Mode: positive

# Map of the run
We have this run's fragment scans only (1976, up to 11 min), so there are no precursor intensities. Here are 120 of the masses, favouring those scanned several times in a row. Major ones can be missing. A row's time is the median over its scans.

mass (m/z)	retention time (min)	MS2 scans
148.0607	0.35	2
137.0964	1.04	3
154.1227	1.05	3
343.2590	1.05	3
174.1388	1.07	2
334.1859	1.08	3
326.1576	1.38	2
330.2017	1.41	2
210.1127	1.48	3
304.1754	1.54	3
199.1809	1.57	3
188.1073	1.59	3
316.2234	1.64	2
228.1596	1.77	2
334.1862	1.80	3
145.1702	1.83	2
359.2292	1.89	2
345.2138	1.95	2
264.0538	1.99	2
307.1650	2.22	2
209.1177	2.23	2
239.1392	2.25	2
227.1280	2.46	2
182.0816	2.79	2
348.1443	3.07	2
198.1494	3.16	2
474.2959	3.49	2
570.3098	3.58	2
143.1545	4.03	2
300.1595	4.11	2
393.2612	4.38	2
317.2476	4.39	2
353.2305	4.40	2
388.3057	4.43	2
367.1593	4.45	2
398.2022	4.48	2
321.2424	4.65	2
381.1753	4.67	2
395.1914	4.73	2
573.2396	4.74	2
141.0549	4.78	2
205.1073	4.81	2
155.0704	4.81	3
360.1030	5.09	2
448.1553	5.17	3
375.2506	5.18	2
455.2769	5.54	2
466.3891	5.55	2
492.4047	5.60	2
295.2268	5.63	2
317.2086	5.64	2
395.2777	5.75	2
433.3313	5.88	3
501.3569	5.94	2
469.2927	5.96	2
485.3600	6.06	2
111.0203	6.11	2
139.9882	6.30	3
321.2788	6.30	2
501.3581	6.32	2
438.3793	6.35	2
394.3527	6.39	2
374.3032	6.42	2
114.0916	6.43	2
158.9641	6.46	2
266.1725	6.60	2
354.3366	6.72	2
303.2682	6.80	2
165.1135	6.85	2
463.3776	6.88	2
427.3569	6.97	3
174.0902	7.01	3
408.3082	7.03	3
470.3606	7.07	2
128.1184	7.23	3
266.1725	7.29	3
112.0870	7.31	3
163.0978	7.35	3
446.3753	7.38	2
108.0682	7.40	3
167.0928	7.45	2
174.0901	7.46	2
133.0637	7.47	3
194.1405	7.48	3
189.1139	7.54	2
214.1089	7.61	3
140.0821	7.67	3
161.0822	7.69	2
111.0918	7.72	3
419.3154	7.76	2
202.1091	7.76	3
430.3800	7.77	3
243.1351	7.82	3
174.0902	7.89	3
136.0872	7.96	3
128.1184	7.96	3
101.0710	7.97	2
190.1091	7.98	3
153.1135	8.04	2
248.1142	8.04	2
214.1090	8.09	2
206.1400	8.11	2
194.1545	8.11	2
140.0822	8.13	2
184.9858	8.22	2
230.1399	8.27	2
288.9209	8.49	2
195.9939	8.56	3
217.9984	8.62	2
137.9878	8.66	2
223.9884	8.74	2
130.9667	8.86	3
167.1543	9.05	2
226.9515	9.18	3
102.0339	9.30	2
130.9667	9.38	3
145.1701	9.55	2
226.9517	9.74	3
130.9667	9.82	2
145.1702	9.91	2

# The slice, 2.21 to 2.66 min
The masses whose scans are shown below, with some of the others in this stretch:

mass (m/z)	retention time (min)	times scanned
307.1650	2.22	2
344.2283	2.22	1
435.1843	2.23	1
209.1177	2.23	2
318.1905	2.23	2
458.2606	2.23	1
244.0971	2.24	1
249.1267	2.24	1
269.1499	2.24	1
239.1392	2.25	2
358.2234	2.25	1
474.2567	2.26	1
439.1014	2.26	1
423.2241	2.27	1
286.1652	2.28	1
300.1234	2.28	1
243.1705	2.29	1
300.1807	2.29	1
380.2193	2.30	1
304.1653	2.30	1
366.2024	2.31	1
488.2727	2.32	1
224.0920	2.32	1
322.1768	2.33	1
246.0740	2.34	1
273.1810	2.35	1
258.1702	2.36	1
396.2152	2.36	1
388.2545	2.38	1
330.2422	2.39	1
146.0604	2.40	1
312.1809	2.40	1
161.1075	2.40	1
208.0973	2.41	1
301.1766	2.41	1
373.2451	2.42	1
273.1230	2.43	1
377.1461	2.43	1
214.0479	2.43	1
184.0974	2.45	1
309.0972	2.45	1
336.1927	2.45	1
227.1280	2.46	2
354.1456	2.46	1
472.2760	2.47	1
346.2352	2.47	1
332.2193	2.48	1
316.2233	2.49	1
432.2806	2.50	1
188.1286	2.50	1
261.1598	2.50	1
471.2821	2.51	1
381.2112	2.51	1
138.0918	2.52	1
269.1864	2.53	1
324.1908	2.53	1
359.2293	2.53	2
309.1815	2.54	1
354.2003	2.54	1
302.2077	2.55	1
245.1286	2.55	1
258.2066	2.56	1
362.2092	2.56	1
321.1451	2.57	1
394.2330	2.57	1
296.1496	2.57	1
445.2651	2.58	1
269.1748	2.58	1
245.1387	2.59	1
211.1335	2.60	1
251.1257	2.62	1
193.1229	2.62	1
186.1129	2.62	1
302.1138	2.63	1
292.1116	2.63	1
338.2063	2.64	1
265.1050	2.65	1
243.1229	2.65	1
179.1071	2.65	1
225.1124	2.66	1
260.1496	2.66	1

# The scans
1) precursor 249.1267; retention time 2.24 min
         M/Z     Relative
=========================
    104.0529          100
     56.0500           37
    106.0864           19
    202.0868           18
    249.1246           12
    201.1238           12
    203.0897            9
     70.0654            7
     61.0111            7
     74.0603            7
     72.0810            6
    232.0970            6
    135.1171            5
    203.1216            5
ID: Likely formula C10H20N2O3S ([M+H]+, ion C10H21N2O3S+). Estimated probability 0.98. Likely class: Carboxylic acids and derivatives.
Structure candidates for C10H20N2O3S [M+H]+, most likely first: 0.31 met-val, CSCCC(N)C(=O)NC(C(=O)O)C(C)C; 0.69 something else
Fragment ions: 249.1246 precursor; 203.1216 C9H19N2OS+ (CH2O2 lost); 201.1238 C9H17N2O3+ (CH4S lost); 135.1171 C10H15+; 106.0864 C4H12NO2+ (C6H9NOS lost); 104.0529 C4H10NS+ (C6H11NO3 lost); 74.0603 C3H8NO+ (C7H13NO2S lost); 72.0810 C4H10N+ (C6H11NO3S lost); 70.0654 C4H8N+ (C6H13NO3S lost); 61.0111 C2H5S+ (C8H16N2O3 lost); 56.0500 C3H6N+ (C7H15NO3S lost)

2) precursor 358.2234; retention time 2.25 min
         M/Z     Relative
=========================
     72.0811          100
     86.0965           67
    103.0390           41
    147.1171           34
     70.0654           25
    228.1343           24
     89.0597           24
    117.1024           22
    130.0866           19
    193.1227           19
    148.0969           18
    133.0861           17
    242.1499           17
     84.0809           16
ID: Low-mass fragments fit 148.0969 C6H14NO3+, 147.1171 C11H15+, 133.0861 C6H13O3+, 130.0866 C6H12NO2+, 117.1024 C5H13N2O+, 103.0390 C4H7O3+, 89.0597 C4H9O2+, 86.0965 C5H12N+, 84.0809 C5H10N+, 72.0811 C4H10N+, 70.0654 C4H8N+. Often a marker: 133.0861 (polyethylene glycol unit), 89.0597 (polyethylene glycol unit), 86.0965 (leucine or isoleucine immonium); isomers are possible. Candidate ion formulas, none certain: C18H32NO6+ 0.09.

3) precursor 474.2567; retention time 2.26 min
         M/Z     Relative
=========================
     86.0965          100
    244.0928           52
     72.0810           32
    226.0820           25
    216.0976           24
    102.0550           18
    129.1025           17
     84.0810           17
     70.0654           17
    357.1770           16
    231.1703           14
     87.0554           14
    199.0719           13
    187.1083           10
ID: Likely formula C20H35N5O8 ([M+H]+, ion C20H36N5O8+). This scan alone may not settle the call. Estimated probability 0.71.
Fragment ions: 357.1770 C15H25N4O6+ (C5H11NO2 lost); 244.0928 C9H14N3O5+; 231.1703 C11H23N2O3+; 226.0820 C9H12N3O4+; 216.0976 C8H14N3O4+; 199.0719 C8H11N2O4+; 187.1083 C8H15N2O3+; 129.1025 C6H13N2O+; 102.0550 C4H8NO2+; 87.0554 C3H7N2O+; 86.0965 C5H12N+; 84.0810 C5H10N+; 72.0810 C4H10N+; 70.0654 C4H8N+

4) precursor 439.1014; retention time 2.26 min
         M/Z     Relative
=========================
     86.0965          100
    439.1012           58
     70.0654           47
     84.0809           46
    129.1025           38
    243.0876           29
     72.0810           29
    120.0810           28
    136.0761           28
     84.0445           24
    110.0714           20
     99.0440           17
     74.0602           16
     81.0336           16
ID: Likely formula C17H19N4O8P ([M+H]+, ion C17H20N4O8P+). Estimated probability 0.90. Likely class: Pteridines and derivatives.
Structure candidates for C17H19N4O8P [M+H]+, most likely first: 0.14 Cc1cc2nc3c(O)nc(=O)nc-3n(CC(O)C(O)C3COP(=O)(O)O3)c2cc1C; 0.03 Cc1cc2nc3c(=O)[nH]c(=O)nc-3n(CC(O)C3OP(=O)(O)OCC3O)c2cc1C (in silico); 0.83 something else
Fragment ions: 439.1012 precursor; 136.0761 C8H10NO+; 129.1025 C6H13N2O+; 120.0810 C8H10N+; 110.0714 C5H8N3+; 99.0440 C5H7O2+; 86.0965 C5H12N+; 84.0809 C5H10N+; 84.0445 C4H6NO+; 81.0336 C5H5O+; 74.0602 C3H8NO+; 72.0810 C4H10N+; 70.0654 C4H8N+

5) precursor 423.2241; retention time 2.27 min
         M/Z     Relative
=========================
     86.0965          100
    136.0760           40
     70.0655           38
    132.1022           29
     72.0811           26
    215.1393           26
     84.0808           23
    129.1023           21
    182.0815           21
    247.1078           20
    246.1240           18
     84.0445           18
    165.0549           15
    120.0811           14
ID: Likely formula C20H30N4O6 ([M+H]+, ion C20H31N4O6+). Estimated probability 0.96. Likely class: Polypeptides.
Structure candidates for C20H30N4O6 [M+H]+, most likely first: 0.17 Gln-Tyr-Leu, CC(C)CC(NC(=O)C(Cc1ccc(O)cc1)NC(=O)C(N)CCC(N)=O)C(=O)O; 0.14 Gln-Tyr-Ile, CCC(C)C(NC(=O)C(Cc1ccc(O)cc1)NC(=O)C(N)CCC(N)=O)C(=O)O; 0.69 something else
Fragment ions: 247.1078 C13H15N2O3+ (C7H16N2O3 lost); 246.1240 C13H16N3O2+ (C7H15NO4 lost); 215.1393 C10H19N2O3+; 182.0815 C9H12NO3+; 165.0549 C9H9O3+; 136.0760 C8H10NO+; 132.1022 C6H14NO2+; 129.1023 C6H13N2O+; 120.0811 C8H10N+; 86.0965 C5H12N+; 84.0808 C5H10N+; 84.0445 C4H6NO+; 72.0811 C4H10N+; 70.0655 C4H8N+

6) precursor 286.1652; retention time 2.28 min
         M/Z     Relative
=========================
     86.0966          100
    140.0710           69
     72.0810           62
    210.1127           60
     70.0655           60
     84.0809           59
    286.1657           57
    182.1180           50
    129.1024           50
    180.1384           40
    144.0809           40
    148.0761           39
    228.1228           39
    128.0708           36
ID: Best ion formula, uncertain: C14H24NO5+. Estimated probability 0.53.
Structure candidates for C14H23NO5 [M+H]+, most likely first: 0.19 1-Tert-butyl 4-ethyl 5-oxoazepane-1,4-dicarboxylate, CCOC(=O)C1CCN(C(=O)OC(C)(C)C)CCC1=O; 0.81 something else
Fragment ions: 286.1657 precursor; 228.1228 C11H18NO4+ (C3H6O lost); 210.1127 C11H16NO3+ (C3H8O2 lost); 182.1180 C10H16NO2+ (C4H8O3 lost); 180.1384 C11H18NO+ (C3H6O4 lost); 148.0761 C9H10NO+; 144.0809 C10H10N+; 140.0710 C7H10NO2+ (C7H14O3 lost); 128.0708 C6H10NO2+ (C8H14O3 lost); 86.0966 C5H12N+; 84.0809 C5H10N+; 72.0810 C4H10N+; 70.0655 C4H8N+

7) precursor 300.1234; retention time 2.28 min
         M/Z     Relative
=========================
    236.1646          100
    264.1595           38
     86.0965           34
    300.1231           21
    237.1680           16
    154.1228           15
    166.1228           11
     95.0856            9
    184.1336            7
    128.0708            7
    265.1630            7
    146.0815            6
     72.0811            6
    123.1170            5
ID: Best ion formula, uncertain: C17H18NO4+. This scan alone may not settle the call.

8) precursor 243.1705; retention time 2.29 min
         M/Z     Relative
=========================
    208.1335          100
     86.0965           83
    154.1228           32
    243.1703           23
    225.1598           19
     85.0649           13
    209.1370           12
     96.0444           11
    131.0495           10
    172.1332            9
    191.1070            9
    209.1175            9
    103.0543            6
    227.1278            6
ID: Composition C12H23N2O3+; not identified further. Estimated probability 0.91.
Fragment ions: 243.1703 precursor; 225.1598 C12H21N2O2+ (H2O lost); 208.1335 C12H18NO2+ (H2O + NH3 lost); 172.1332 C9H18NO2+ (C3H5NO lost); 154.1228 C9H16NO+ (C3H7NO2 lost); 131.0495 C9H7O+; 103.0543 C8H7+; 96.0444 C5H6NO+ (C7H17NO2 lost); 86.0965 C5H12N+ (C7H11NO3 lost); 85.0649 C5H9O+ (C7H14N2O2 lost)

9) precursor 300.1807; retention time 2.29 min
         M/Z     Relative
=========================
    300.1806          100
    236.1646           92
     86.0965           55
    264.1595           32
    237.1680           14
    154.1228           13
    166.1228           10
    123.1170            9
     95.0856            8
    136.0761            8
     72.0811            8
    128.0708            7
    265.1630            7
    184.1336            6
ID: Composition C15H26NO5+; not identified further. Estimated probability 0.99.
Fragment ions: 300.1806 precursor; 264.1595 C15H22NO3+ (2 H2O lost); 236.1646 C14H22NO2+ (CH2O2 + H2O lost); 184.1336 C10H18NO2+ (C5H8O3 lost); 166.1228 C10H16NO+ (C5H10O4 lost); 154.1228 C9H16NO+ (C6H10O4 lost); 136.0761 C8H10NO+ (C7H16O4 lost); 128.0708 C6H10NO2+ (C9H16O3 lost); 123.1170 C9H15+ (C6H11NO5 lost); 95.0856 C7H11+; 86.0965 C5H12N+; 72.0811 C4H10N+

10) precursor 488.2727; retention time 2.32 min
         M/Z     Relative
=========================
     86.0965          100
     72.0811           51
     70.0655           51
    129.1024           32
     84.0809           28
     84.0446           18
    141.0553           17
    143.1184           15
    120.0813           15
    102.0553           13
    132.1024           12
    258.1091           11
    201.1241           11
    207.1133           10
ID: Best ion formula, uncertain: C21H38N5O8+. Estimated probability 0.66.
Fragment ions: 258.1091 C10H16N3O5+; 207.1133 C11H15N2O2+; 201.1241 C9H17N2O3+; 143.1184 C7H15N2O+; 141.0553 C7H9O3+; 132.1024 C6H14NO2+; 129.1024 C6H13N2O+; 120.0813 C8H10N+; 102.0553 C4H8NO2+; 86.0965 C5H12N+; 84.0809 C5H10N+; 84.0446 C4H6NO+; 72.0811 C4H10N+; 70.0655 C4H8N+

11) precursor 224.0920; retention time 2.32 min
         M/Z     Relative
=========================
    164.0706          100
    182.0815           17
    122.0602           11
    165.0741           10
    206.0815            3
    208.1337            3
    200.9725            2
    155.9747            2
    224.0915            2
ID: Likely formula C11H13NO4 ([M+H]+, ion C11H14NO4+). Estimated probability 0.99. Likely class: Phenylpropanoic acids.
Structure candidates for C11H13NO4 [M+H]+, most likely first: 0.26 3-(3-acetamido-4-hydroxyphenyl)propanoic acid, CC(=O)Nc1cc(CCC(=O)O)ccc1O; 0.74 something else
Fragment ions: 224.0915 precursor; 182.0815 C9H12NO3+ (C2H2O lost); 164.0706 C9H10NO2+ (C2H4O2 lost); 122.0602 C7H8NO+ (C4H6O3 lost)

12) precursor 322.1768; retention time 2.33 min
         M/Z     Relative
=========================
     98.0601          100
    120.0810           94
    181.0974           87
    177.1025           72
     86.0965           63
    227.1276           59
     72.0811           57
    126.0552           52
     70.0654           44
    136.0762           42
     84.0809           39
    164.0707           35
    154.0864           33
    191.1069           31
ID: Likely formula C16H23N3O4 ([M+H]+, ion C16H24N3O4+). Estimated probability 0.96.
Fragment ions: 227.1276 C12H19O4+ (C4H5N3 lost); 191.1069 C12H15O2+ (C4H9N3O2 lost); 181.0974 C9H13N2O2+ (C7H11NO2 lost); 177.1025 C10H13N2O+ (C6H11NO3 lost); 164.0707 C9H10NO2+ (C7H14N2O2 lost); 154.0864 C8H12NO2+ (C8H12N2O2 lost); 136.0762 C8H10NO+ (C8H14N2O3 lost); 126.0552 C6H8NO2+ (C10H16N2O2 lost); 120.0810 C8H10N+; 98.0601 C5H8NO+; 86.0965 C5H12N+; 84.0809 C5H10N+; 72.0811 C4H10N+; 70.0654 C4H8N+

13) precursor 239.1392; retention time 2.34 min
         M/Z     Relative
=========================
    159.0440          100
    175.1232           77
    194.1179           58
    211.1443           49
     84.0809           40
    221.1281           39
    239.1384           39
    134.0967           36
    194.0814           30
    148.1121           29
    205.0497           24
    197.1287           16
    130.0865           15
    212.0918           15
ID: Likely formula C12H18N2O3 ([M+H]+, ion C12H19N2O3+). Estimated probability 0.85.
Structure candidates for C12H18N2O3 [M+H]+, most likely first: 0.15 2-amino-6-(2-formyl-5-methylpyrrol-1-yl)hexanoic acid, Cc1ccc(C=O)n1CCCCC(N)C(=O)O (in silico); 0.85 something else
Fragment ions: 239.1384 precursor; 221.1281 C12H17N2O2+ (H2O lost); 211.1443 C11H19N2O2+ (CO lost); 197.1287 C10H17N2O2+ (C2H2O lost); 194.1179 C11H16NO2+ (CH3NO lost); 194.0814 C10H12NO3+ (C2H7N lost); 175.1232 C11H15N2+ (CH2O2 + H2O lost); 148.1121 C10H14N+ (C2H5NO3 lost); 134.0967 C9H12N+ (C3H7NO3 lost); 130.0865 C6H12NO2+ (C6H7NO lost); 84.0809 C5H10N+ (C7H9NO3 lost)

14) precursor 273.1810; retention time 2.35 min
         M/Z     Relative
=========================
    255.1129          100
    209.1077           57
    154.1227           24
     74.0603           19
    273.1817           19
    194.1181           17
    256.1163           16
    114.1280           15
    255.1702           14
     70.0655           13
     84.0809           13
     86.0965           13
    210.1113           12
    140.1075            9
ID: Best ion formula, uncertain: C13H25N2O4+. Another ion of the same compound would help confirm this.

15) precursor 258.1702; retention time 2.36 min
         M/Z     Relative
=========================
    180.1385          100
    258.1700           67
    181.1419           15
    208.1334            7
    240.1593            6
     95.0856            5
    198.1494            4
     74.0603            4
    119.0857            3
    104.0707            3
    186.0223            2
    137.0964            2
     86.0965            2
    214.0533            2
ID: Likely formula C13H23NO4 ([M+H]+, ion C13H24NO4+). Estimated probability 0.98.
Structure candidates for C13H23NO4 [M+H]+, most likely first: 0.19 COC(=O)C(C)NCC1(CC(=O)O)CCCCC1 (in silico); 0.81 something else
Fragment ions: 258.1700 precursor; 240.1593 C13H22NO3+ (H2O lost); 208.1334 C12H18NO2+; 180.1385 C11H18NO+ (C2H6O3 lost); 95.0856 C7H11+ (C6H13NO4 lost)

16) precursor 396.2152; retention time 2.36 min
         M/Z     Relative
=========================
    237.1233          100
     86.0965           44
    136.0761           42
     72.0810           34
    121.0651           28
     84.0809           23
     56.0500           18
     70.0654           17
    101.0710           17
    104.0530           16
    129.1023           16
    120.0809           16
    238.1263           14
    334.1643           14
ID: Low-mass fragments fit 136.0761 C8H10NO+, 129.1023 C6H13N2O+, 121.0651 C8H9O+, 120.0809 C8H10N+, 101.0710 C4H9N2O+, 86.0965 C5H12N+, 84.0809 C5H10N+, 72.0810 C4H10N+, 70.0654 C4H8N+, 56.0500 C3H6N+. Often a marker: 136.0761 (tyrosine immonium), 120.0809 (phenylalanine immonium), 86.0965 (leucine or isoleucine immonium); isomers are possible.

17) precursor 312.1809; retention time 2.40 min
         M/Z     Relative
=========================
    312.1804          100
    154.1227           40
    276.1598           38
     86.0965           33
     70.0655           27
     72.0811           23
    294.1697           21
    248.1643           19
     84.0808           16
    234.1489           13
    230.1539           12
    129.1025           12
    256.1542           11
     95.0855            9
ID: Composition C16H26NO5+; not identified further. Estimated probability 0.99.
Fragment ions: 312.1804 precursor; 294.1697 C16H24NO4+ (H2O lost); 276.1598 C16H22NO3+ (2 H2O lost); 256.1542 C13H22NO4+ (C3H4O lost); 248.1643 C15H22NO2+ (CH2O2 + H2O lost); 234.1489 C14H20NO2+ (C2H6O3 lost); 230.1539 C15H20NO+; 154.1227 C9H16NO+ (C7H10O4 lost); 95.0855 C7H11+; 86.0965 C5H12N+; 84.0808 C5H10N+; 72.0811 C4H10N+; 70.0655 C4H8N+

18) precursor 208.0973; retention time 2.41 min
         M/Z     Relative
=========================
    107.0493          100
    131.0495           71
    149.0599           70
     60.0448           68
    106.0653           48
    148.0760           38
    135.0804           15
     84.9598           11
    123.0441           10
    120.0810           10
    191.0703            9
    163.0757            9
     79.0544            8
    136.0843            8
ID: Likely formula C11H13NO3 ([M+H]+, ion C11H14NO3+). Estimated probability 0.89.
Structure candidates for C11H13NO3 [M+H]+, most likely first: 0.30 3-acetamido-3-phenylpropanoic acid, CC(=O)NC(CC(=O)O)c1ccccc1; 0.70 something else
Fragment ions: 191.0703 C11H11O3+ (NH3 lost); 163.0757 C10H11O2+ (CH3NO lost); 149.0599 C9H9O2+ (C2H5NO lost); 148.0760 C9H10NO+ (C2H4O2 lost); 135.0804 C9H11O+ (C2H3NO2 lost); 131.0495 C9H7O+ (C2H7NO2 lost); 123.0441 C7H7O2+ (C4H7NO lost); 120.0810 C8H10N+ (C3H4O3 lost); 107.0493 C7H7O+ (C4H7NO2 lost); 106.0653 C7H8N+ (C4H6O3 lost); 79.0544 C6H7+ (C5H7NO3 lost); 60.0448 C2H6NO+ (C9H8O2 lost)

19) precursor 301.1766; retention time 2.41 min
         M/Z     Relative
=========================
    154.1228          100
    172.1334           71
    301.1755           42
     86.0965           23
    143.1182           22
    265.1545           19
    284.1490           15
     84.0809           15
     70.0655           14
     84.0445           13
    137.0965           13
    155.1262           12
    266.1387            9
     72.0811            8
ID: Likely formula C14H24N2O5 ([M+H]+, ion C14H25N2O5+). Estimated probability 0.96. Likely class: Carboxylic acids and derivatives.
Structure candidates for C14H24N2O5 [M+H]+, most likely first: 0.12 NC(CCC(=O)NCC1(CC(=O)O)CCCCC1)C(=O)O (in silico); 0.88 something else
Fragment ions: 301.1755 precursor; 284.1490 C14H22NO5+ (NH3 lost); 266.1387 C14H20NO4+ (H2O + NH3 lost); 265.1545 C14H21N2O3+ (2 H2O lost); 172.1334 C9H18NO2+ (C5H7NO3 lost); 154.1228 C9H16NO+ (C5H9NO4 lost); 143.1182 C7H15N2O+ (C7H10O4 lost); 137.0965 C9H13O+ (C5H12N2O4 lost); 86.0965 C5H12N+; 84.0809 C5H10N+; 84.0445 C4H6NO+; 72.0811 C4H10N+; 70.0655 C4H8N+

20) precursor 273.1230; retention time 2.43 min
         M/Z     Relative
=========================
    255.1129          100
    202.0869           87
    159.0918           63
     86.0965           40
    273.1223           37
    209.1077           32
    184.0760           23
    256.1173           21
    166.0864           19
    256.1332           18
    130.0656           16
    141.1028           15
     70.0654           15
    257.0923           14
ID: Likely formula C15H16N2O3 ([M+H]+, ion C15H17N2O3+). Estimated probability 0.89.
Fragment ions: 273.1223 precursor; 257.0923 C14H13N2O3+ (CH4 lost); 255.1129 C15H15N2O2+ (H2O lost); 209.1077 C14H13N2+ (CH2O2 + H2O lost); 202.0869 C12H12NO2+ (C3H5NO lost); 184.0760 C12H10NO+ (C3H7NO2 lost); 166.0864 C9H12NO2+ (C6H5NO lost); 159.0918 C10H11N2+ (C5H6O3 lost); 141.1028 C7H13N2O+ (C8H4O2 lost); 130.0656 C9H8N+ (C6H9NO3 lost); 86.0965 C5H12N+ (C10H5NO3 lost); 70.0654 C4H8N+

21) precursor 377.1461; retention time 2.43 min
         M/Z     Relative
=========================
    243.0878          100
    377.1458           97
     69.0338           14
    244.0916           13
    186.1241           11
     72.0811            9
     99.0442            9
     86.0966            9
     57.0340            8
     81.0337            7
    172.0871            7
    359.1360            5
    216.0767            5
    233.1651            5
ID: Tentative: Riboflavin (C17H20N4O6, [M+H]+), Cc1cc2nc3c(O)nc(=O)nc-3n(CC(O)C(O)C(O)CO)c2cc1C, or a close isomer.
Fragment ions: 377.1458 precursor; 359.1360 C17H19N4O5+ (H2O lost); 243.0878 C12H11N4O2+ (C5H10O4 lost); 216.0767 C11H10N3O2+ (C6H11NO4 lost); 172.0871 C10H10N3+; 99.0442 C5H7O2+; 81.0337 C5H5O+; 69.0338 C4H5O+; 57.0340 C3H5O+

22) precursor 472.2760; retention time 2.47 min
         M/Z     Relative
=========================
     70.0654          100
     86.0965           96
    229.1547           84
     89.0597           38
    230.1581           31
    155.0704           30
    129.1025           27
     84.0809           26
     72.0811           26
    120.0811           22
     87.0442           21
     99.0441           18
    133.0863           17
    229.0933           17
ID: Composition C20H42NO11+; not identified further. This scan alone may not settle the call. Estimated probability 0.95.
Fragment ions: 155.0704 C8H11O3+; 133.0863 C6H13O3+; 99.0441 C5H7O2+; 89.0597 C4H9O2+; 87.0442 C4H7O2+

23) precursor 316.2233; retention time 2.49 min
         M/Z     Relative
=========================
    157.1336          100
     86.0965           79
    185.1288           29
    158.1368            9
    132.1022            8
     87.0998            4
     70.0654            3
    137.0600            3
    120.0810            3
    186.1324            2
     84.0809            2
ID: Likely formula C15H29N3O4 ([M+H]+, ion C15H30N3O4+). Estimated probability 1.00.
Structure candidates for C15H29N3O4 [M+H]+, most likely first: 0.08 Ala-Ile-Ile, CCC(C)C(NC(=O)C(NC(=O)C(C)N)C(C)CC)C(=O)O; 0.06 Ala-Ile-Leu, CCC(C)C(NC(=O)C(C)N)C(=O)NC(CC(C)C)C(=O)O; 0.05 Ala-Leu-Ile, CCC(C)C(NC(=O)C(CC(C)C)NC(=O)C(C)N)C(=O)O; 0.03 Ala-Leu-Leu, CC(C)CC(NC(=O)C(CC(C)C)NC(=O)C(C)N)C(=O)O; 0.78 something else
Fragment ions: 185.1288 C9H17N2O2+ (C6H13NO2 lost); 157.1336 C8H17N2O+ (C7H13NO3 lost); 132.1022 C6H14NO2+ (C9H16N2O2 lost); 86.0965 C5H12N+

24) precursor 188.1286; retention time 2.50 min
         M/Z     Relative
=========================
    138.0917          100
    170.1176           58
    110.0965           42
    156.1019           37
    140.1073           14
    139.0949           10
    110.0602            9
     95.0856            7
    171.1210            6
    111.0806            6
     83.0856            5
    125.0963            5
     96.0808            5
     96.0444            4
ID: Likely formula C9H17NO3 ([M+H]+, ion C9H18NO3+). Estimated probability 0.99.
Fragment ions: 170.1176 C9H16NO2+ (H2O lost); 156.1019 C8H14NO2+ (CH4O lost); 140.1073 C8H14NO+ (CH4O2 lost); 138.0917 C8H12NO+; 125.0963 C8H13O+ (CH5NO2 lost); 111.0806 C7H11O+ (C2H7NO2 lost); 110.0965 C7H12N+ (C2H6O3 lost); 110.0602 C6H8NO+; 96.0808 C6H10N+ (C3H8O3 lost); 96.0444 C5H6NO+; 95.0856 C7H11+ (C2H7NO3 lost); 83.0856 C6H11+ (C3H7NO3 lost)

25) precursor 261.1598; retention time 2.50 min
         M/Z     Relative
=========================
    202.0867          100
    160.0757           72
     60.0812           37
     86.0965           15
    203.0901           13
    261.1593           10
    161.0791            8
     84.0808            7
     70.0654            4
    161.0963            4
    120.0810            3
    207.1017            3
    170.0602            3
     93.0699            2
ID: Likely COC(=O)C(Cc1c[nH]c2ccccc12)[N+](C)(C)C (C15H21N2O2, [M]+). Estimated probability 0.70.
Structure candidates for C15H21N2O2 [M]+, most likely first: 0.70 COC(=O)C(Cc1c[nH]c2ccccc12)[N+](C)(C)C; 0.30 something else
Fragment ions: 261.1593 precursor; 202.0867 C12H12NO2+ from *C(Cc1c[nH]c2ccccc12)C(=O)OC; 160.0757 C10H10NO+ (C5H11NO lost); 86.0965 C5H12N+ (C10H9NO2 lost); 84.0808 C5H10N+ (C10H11NO2 lost); 70.0654 C4H8N+ (C11H13NO2 lost); 60.0812 C3H10N+ protonated trimethylamine

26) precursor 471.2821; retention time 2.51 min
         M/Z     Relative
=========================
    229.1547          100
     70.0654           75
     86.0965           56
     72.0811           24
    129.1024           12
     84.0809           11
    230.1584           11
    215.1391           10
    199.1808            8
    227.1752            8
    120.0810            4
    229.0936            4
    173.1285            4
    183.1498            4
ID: Composition C22H39N4O7+; not identified further. Estimated probability 0.97.
Fragment ions: 229.1547 C11H21N2O3+; 229.0936 C8H13N4O4+; 227.1752 C12H23N2O2+; 215.1391 C10H19N2O3+; 199.1808 C11H23N2O+; 129.1024 C6H13N2O+; 120.0810 C8H10N+; 86.0965 C5H12N+; 84.0809 C5H10N+; 72.0811 C4H10N+; 70.0654 C4H8N+

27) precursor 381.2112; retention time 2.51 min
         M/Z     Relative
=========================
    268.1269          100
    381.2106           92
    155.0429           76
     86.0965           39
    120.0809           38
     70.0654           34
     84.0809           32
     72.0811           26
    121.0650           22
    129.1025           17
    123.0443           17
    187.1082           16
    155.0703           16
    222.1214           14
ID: Likely formula C16H30N4O5 ([M+Na]+, ion C16H30N4NaO5+). Estimated probability 0.87.
Fragment ions: 381.2106 precursor; 268.1269 C10H19N3NaO4+ (C6H11NO lost); 222.1214 C9H17N3NaO2+ (C7H13NO3 lost); 187.1082 C8H15N2O3+ (C8H15N2NaO2 lost); 155.0703 C8H11O3+; 155.0429 C4H8N2NaO3+; 129.1025 C6H13N2O+; 123.0443 C7H7O2+; 121.0650 C8H9O+; 120.0809 C8H10N+; 86.0965 C5H12N+; 84.0809 C5H10N+; 72.0811 C4H10N+; 70.0654 C4H8N+

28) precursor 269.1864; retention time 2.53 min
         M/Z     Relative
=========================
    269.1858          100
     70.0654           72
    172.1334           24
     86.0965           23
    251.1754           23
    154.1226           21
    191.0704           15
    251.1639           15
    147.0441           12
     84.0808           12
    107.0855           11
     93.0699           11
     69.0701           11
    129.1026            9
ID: Mass differences fit H2O to 251.1754. Candidate ion formulas, none certain: C14H25N2O3+ 0.89. Top candidate: [M+H]+ of C14H24N2O3. Assuming C14H25N2O3+: peaks explained: 251.1754 C14H23N2O2+, 172.1334 C9H18NO2+, 154.1226 C9H16NO+, 147.0441 C9H7O2+, 129.1026 C6H13N2O+, 107.0855 C8H11+, 93.0699 C7H9+, 86.0965 C5H12N+, 84.0808 C5H10N+, 70.0654 C4H8N+, 69.0701 C5H9+.

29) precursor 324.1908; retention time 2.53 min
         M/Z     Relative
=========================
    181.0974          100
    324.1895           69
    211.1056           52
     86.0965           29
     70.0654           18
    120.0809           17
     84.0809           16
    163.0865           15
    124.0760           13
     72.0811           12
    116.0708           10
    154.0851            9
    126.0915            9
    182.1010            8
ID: Best ion formula, uncertain: C14H27N3NaO4+. Estimated probability 0.50.
Fragment ions: 324.1895 precursor; 211.1056 C8H16N2NaO3+ (C6H11NO lost); 181.0974 C9H13N2O2+; 163.0865 C9H11N2O+; 154.0851 C6H13NNaO2+ (C8H14N2O2 lost); 126.0915 C7H12NO+ (C7H15N2NaO3 lost); 124.0760 C7H10NO+; 120.0809 C8H10N+; 116.0708 C5H10NO2+; 86.0965 C5H12N+; 84.0809 C5H10N+; 72.0811 C4H10N+; 70.0654 C4H8N+

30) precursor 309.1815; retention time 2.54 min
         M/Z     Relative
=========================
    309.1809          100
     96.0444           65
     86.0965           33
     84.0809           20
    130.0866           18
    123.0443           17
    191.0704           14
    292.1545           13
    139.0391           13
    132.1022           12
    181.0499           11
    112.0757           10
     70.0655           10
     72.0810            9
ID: Best ion formula, uncertain: C16H25N2O4+. Estimated probability 0.71. Likely class: Carboxylic acids and derivatives.
Fragment ions: 309.1809 precursor; 292.1545 C16H22NO4+ (NH3 lost); 191.0704 C11H11O3+ (C5H14N2O lost); 181.0499 C9H9O4+ (C7H16N2 lost); 139.0391 C7H7O3+ (C9H18N2O lost); 132.1022 C6H14NO2+ (C10H11NO2 lost); 130.0866 C6H12NO2+ (C10H13NO2 lost); 123.0443 C7H7O2+ (C9H18N2O2 lost); 112.0757 C6H10NO+ (C10H15NO3 lost); 96.0444 C5H6NO+; 86.0965 C5H12N+; 84.0809 C5H10N+; 72.0810 C4H10N+; 70.0655 C4H8N+

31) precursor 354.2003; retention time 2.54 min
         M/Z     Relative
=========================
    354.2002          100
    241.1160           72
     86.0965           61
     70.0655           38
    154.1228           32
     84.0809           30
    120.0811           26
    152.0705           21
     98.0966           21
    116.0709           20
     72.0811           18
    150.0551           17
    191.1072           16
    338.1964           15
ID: Likely formula C15H29N3O5 ([M+Na]+, ion C15H29N3NaO5+). Another ion of the same compound would help confirm this. Estimated probability 0.77.
Fragment ions: 354.2002 precursor; 241.1160 C9H18N2NaO4+ (C6H11NO lost); 191.1072 C12H15O2+; 154.1228 C9H16NO+; 152.0705 C8H10NO2+; 150.0551 C8H8NO2+; 120.0811 C8H10N+; 116.0709 C5H10NO2+; 98.0966 C6H12N+; 86.0965 C5H12N+; 84.0809 C5H10N+; 72.0811 C4H10N+; 70.0655 C4H8N+

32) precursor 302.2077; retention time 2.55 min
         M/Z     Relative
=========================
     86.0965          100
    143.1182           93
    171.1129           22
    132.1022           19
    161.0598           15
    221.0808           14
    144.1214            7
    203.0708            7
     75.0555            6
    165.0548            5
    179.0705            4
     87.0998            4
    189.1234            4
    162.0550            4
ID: Likely formula C14H27N3O4 ([M+H]+, ion C14H28N3O4+). Estimated probability 0.97.
Structure candidates for C14H27N3O4 [M+H]+, most likely first: 0.17 Gly-Ile-Ile, CCC(C)C(NC(=O)C(NC(=O)CN)C(C)CC)C(=O)O; 0.05 Gly-Leu-Ile, CCC(C)C(NC(=O)C(CC(C)C)NC(=O)CN)C(=O)O; 0.04 Gly-Ile-Leu, CCC(C)C(NC(=O)CN)C(=O)NC(CC(C)C)C(=O)O; 0.74 something else
Fragment ions: 189.1234 C8H17N2O3+ (C6H11NO lost); 171.1129 C8H15N2O2+ (C6H13NO2 lost); 165.0548 C9H9O3+; 161.0598 C10H9O2+; 143.1182 C7H15N2O+ (C7H13NO3 lost); 132.1022 C6H14NO2+ (C8H14N2O2 lost); 86.0965 C5H12N+; 75.0555 C2H7N2O+

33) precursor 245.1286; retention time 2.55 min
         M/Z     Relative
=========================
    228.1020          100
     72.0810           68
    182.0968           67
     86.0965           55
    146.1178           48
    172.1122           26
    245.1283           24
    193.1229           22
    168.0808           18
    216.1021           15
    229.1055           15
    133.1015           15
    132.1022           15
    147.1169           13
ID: Composition C14H17N2O2+; not identified further. Estimated probability 1.00.
Fragment ions: 245.1283 precursor; 228.1020 C14H14NO2+ (NH3 lost); 216.1021 C13H14NO2+ (CH3N lost); 182.0968 C13H12N+ (CH5NO2 lost); 172.1122 C12H14N+ (C2H3NO2 lost); 168.0808 C12H10N+ (C2H7NO2 lost); 147.1169 C11H15+ (C3H2N2O2 lost); 133.1015 C10H13+ (C4H4N2O2 lost); 86.0965 C5H12N+ (C9H5NO2 lost); 72.0810 C4H10N+ (C10H7NO2 lost)

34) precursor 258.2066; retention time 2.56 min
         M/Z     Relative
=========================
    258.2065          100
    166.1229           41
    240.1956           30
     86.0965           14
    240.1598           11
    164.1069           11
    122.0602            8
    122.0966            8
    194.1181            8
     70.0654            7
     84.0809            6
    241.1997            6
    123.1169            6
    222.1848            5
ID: Best ion formula, uncertain: C14H28NO3+. Estimated probability 0.80.
Fragment ions: 258.2065 precursor; 240.1956 C14H26NO2+ (H2O lost); 222.1848 C14H24NO+ (2 H2O lost); 123.1169 C9H15+ (C5H13NO3 lost); 122.0966 C8H12N+; 122.0602 C7H8NO+; 86.0965 C5H12N+ (C9H16O3 lost); 84.0809 C5H10N+ (C9H18O3 lost); 70.0654 C4H8N+ (C10H20O3 lost)

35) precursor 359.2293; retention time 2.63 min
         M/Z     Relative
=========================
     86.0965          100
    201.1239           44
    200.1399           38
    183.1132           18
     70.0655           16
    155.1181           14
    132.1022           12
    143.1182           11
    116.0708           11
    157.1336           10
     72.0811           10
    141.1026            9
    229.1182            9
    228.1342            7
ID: Comes out with scan 27, and the two masses fit one molecule, C16H30N4O5, as [M+Na]+ there and [M+H]+ here. [M+H]+ of C16H30N4O5; a weak lead is Asn-Leu-Ile, CCC(C)C(NC(=O)C(CC(C)C)NC(=O)C(N)CC(N)=O)C(=O)O or something close to it. Estimated probability 0.52.
Fragment ions: 229.1182 C10H17N2O4+ (C6H14N2O lost); 228.1342 C10H18N3O3+ (C6H13NO2 lost); 201.1239 C9H17N2O3+ (C7H14N2O2 lost); 200.1399 C9H18N3O2+ (C7H13NO3 lost); 183.1132 C9H15N2O2+ (C7H16N2O3 lost); 157.1336 C8H17N2O+; 155.1181 C8H15N2O+; 143.1182 C7H15N2O+; 141.1026 C7H13N2O+; 132.1022 C6H14NO2+; 116.0708 C5H10NO2+; 86.0965 C5H12N+; 72.0811 C4H10N+; 70.0655 C4H8N+

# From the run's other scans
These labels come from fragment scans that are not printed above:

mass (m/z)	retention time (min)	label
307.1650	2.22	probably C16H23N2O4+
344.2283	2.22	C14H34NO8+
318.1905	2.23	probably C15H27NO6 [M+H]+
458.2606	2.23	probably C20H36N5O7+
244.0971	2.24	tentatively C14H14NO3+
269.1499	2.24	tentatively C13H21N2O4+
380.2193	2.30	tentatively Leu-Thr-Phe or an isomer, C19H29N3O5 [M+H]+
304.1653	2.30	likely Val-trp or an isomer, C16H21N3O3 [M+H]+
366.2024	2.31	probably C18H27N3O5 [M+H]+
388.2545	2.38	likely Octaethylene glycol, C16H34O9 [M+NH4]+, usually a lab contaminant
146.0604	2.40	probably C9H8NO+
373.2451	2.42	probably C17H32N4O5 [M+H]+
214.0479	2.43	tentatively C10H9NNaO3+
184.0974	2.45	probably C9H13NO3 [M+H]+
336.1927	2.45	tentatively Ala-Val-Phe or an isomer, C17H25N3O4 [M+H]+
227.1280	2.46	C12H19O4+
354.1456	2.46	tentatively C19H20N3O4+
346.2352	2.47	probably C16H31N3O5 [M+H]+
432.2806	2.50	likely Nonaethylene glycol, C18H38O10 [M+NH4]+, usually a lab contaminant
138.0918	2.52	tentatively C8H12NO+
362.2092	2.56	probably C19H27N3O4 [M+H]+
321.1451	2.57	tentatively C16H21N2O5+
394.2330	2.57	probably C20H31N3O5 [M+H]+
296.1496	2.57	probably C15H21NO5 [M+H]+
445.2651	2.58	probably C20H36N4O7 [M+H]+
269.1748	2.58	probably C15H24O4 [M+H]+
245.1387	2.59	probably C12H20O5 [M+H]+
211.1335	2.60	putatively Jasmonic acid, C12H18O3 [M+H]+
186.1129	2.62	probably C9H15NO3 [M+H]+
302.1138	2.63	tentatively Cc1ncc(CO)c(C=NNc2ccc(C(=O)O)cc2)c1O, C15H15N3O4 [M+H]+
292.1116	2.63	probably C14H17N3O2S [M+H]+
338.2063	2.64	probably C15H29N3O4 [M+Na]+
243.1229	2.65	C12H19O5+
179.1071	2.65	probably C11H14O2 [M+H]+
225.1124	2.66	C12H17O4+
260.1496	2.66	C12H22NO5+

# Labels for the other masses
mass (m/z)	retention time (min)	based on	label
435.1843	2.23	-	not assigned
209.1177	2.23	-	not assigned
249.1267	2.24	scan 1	probably C10H20N2O3S [M+H]+
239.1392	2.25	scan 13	probably C12H18N2O3 [M+H]+
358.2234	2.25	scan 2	not assigned
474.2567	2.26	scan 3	probably C20H35N5O8 [M+H]+
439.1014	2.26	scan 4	probably C17H19N4O8P [M+H]+
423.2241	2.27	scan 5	probably C20H30N4O6 [M+H]+
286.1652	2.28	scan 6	tentatively C14H24NO5+
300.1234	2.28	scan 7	tentatively C17H18NO4+
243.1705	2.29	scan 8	C12H23N2O3+
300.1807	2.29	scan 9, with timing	probably [M+H-H2O]+ of the molecule that gives 318.1905 (C15H27NO6)
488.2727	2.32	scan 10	tentatively C21H38N5O8+
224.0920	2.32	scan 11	probably C11H13NO4 [M+H]+
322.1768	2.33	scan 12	probably C16H23N3O4 [M+H]+
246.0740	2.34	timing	probably [M+Na]+ of the molecule that gives 224.0920 (C11H13NO4)
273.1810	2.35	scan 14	tentatively C13H25N2O4+
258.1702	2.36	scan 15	probably C13H23NO4 [M+H]+
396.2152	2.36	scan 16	not assigned
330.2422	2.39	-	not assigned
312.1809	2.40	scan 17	C16H26NO5+
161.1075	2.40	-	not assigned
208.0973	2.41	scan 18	probably C11H13NO3 [M+H]+
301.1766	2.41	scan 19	probably C14H24N2O5 [M+H]+
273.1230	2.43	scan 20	probably C15H16N2O3 [M+H]+
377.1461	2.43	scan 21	tentatively Riboflavin or an isomer, C17H20N4O6 [M+H]+
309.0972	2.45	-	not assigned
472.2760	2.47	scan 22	probably C20H42NO11+
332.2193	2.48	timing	probably [M+H]+ of the molecule that gives 354.2003 (C15H29N3O5)
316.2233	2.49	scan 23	probably C15H29N3O4 [M+H]+
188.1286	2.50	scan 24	probably C9H17NO3 [M+H]+
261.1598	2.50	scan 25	likely COC(=O)C(Cc1c[nH]c2ccccc12)[N+](C)(C)C, C15H21N2O2 [M]+
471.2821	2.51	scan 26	C22H39N4O7+
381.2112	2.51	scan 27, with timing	probably [M+Na]+ of the molecule that gives 359.2293 (tentatively Asn-Leu-Ile or an isomer)
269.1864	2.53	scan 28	not assigned
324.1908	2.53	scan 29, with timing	probably [M+Na]+ of the molecule that gives 302.2077 (C14H27N3O4)
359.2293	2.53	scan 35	tentatively Asn-Leu-Ile or an isomer, C16H30N4O5 [M+H]+
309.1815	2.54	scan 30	tentatively C16H25N2O4+
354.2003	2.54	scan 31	probably C15H29N3O5 [M+Na]+
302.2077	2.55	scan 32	probably C14H27N3O4 [M+H]+
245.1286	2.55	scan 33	C14H17N2O2+
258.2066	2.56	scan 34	tentatively C14H28NO3+
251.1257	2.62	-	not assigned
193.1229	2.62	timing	probably [M+H-H2O]+ of the molecule that gives 211.1335 (putatively Jasmonic acid)
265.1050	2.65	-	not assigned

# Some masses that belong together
- At 2.23 min, 2 masses probably come from one molecule, C15H27NO6: 318.1905 [M+H]+ and 300.1807 [M+H-H2O]+.
- At 2.32 min, 2 masses probably come from one molecule, C11H13NO4: 224.0920 [M+H]+ and 246.0740 [M+Na]+.
- At 2.53 min, 2 masses probably come from one molecule, tentatively Asn-Leu-Ile or an isomer (C16H30N4O5): 359.2293 [M+H]+ and 381.2112 [M+Na]+.
- At 2.54 min, 2 masses probably come from one molecule, C15H29N3O5: 354.2003 [M+Na]+ and 332.2193 [M+H]+.
- At 2.55 min, 2 masses probably come from one molecule, C14H27N3O4: 302.2077 [M+H]+ and 324.1908 [M+Na]+.
- At 2.60 min, 2 masses probably come from one molecule, putatively Jasmonic acid (C12H18O3): 211.1335 [M+H]+ and 193.1229 [M+H-H2O]+.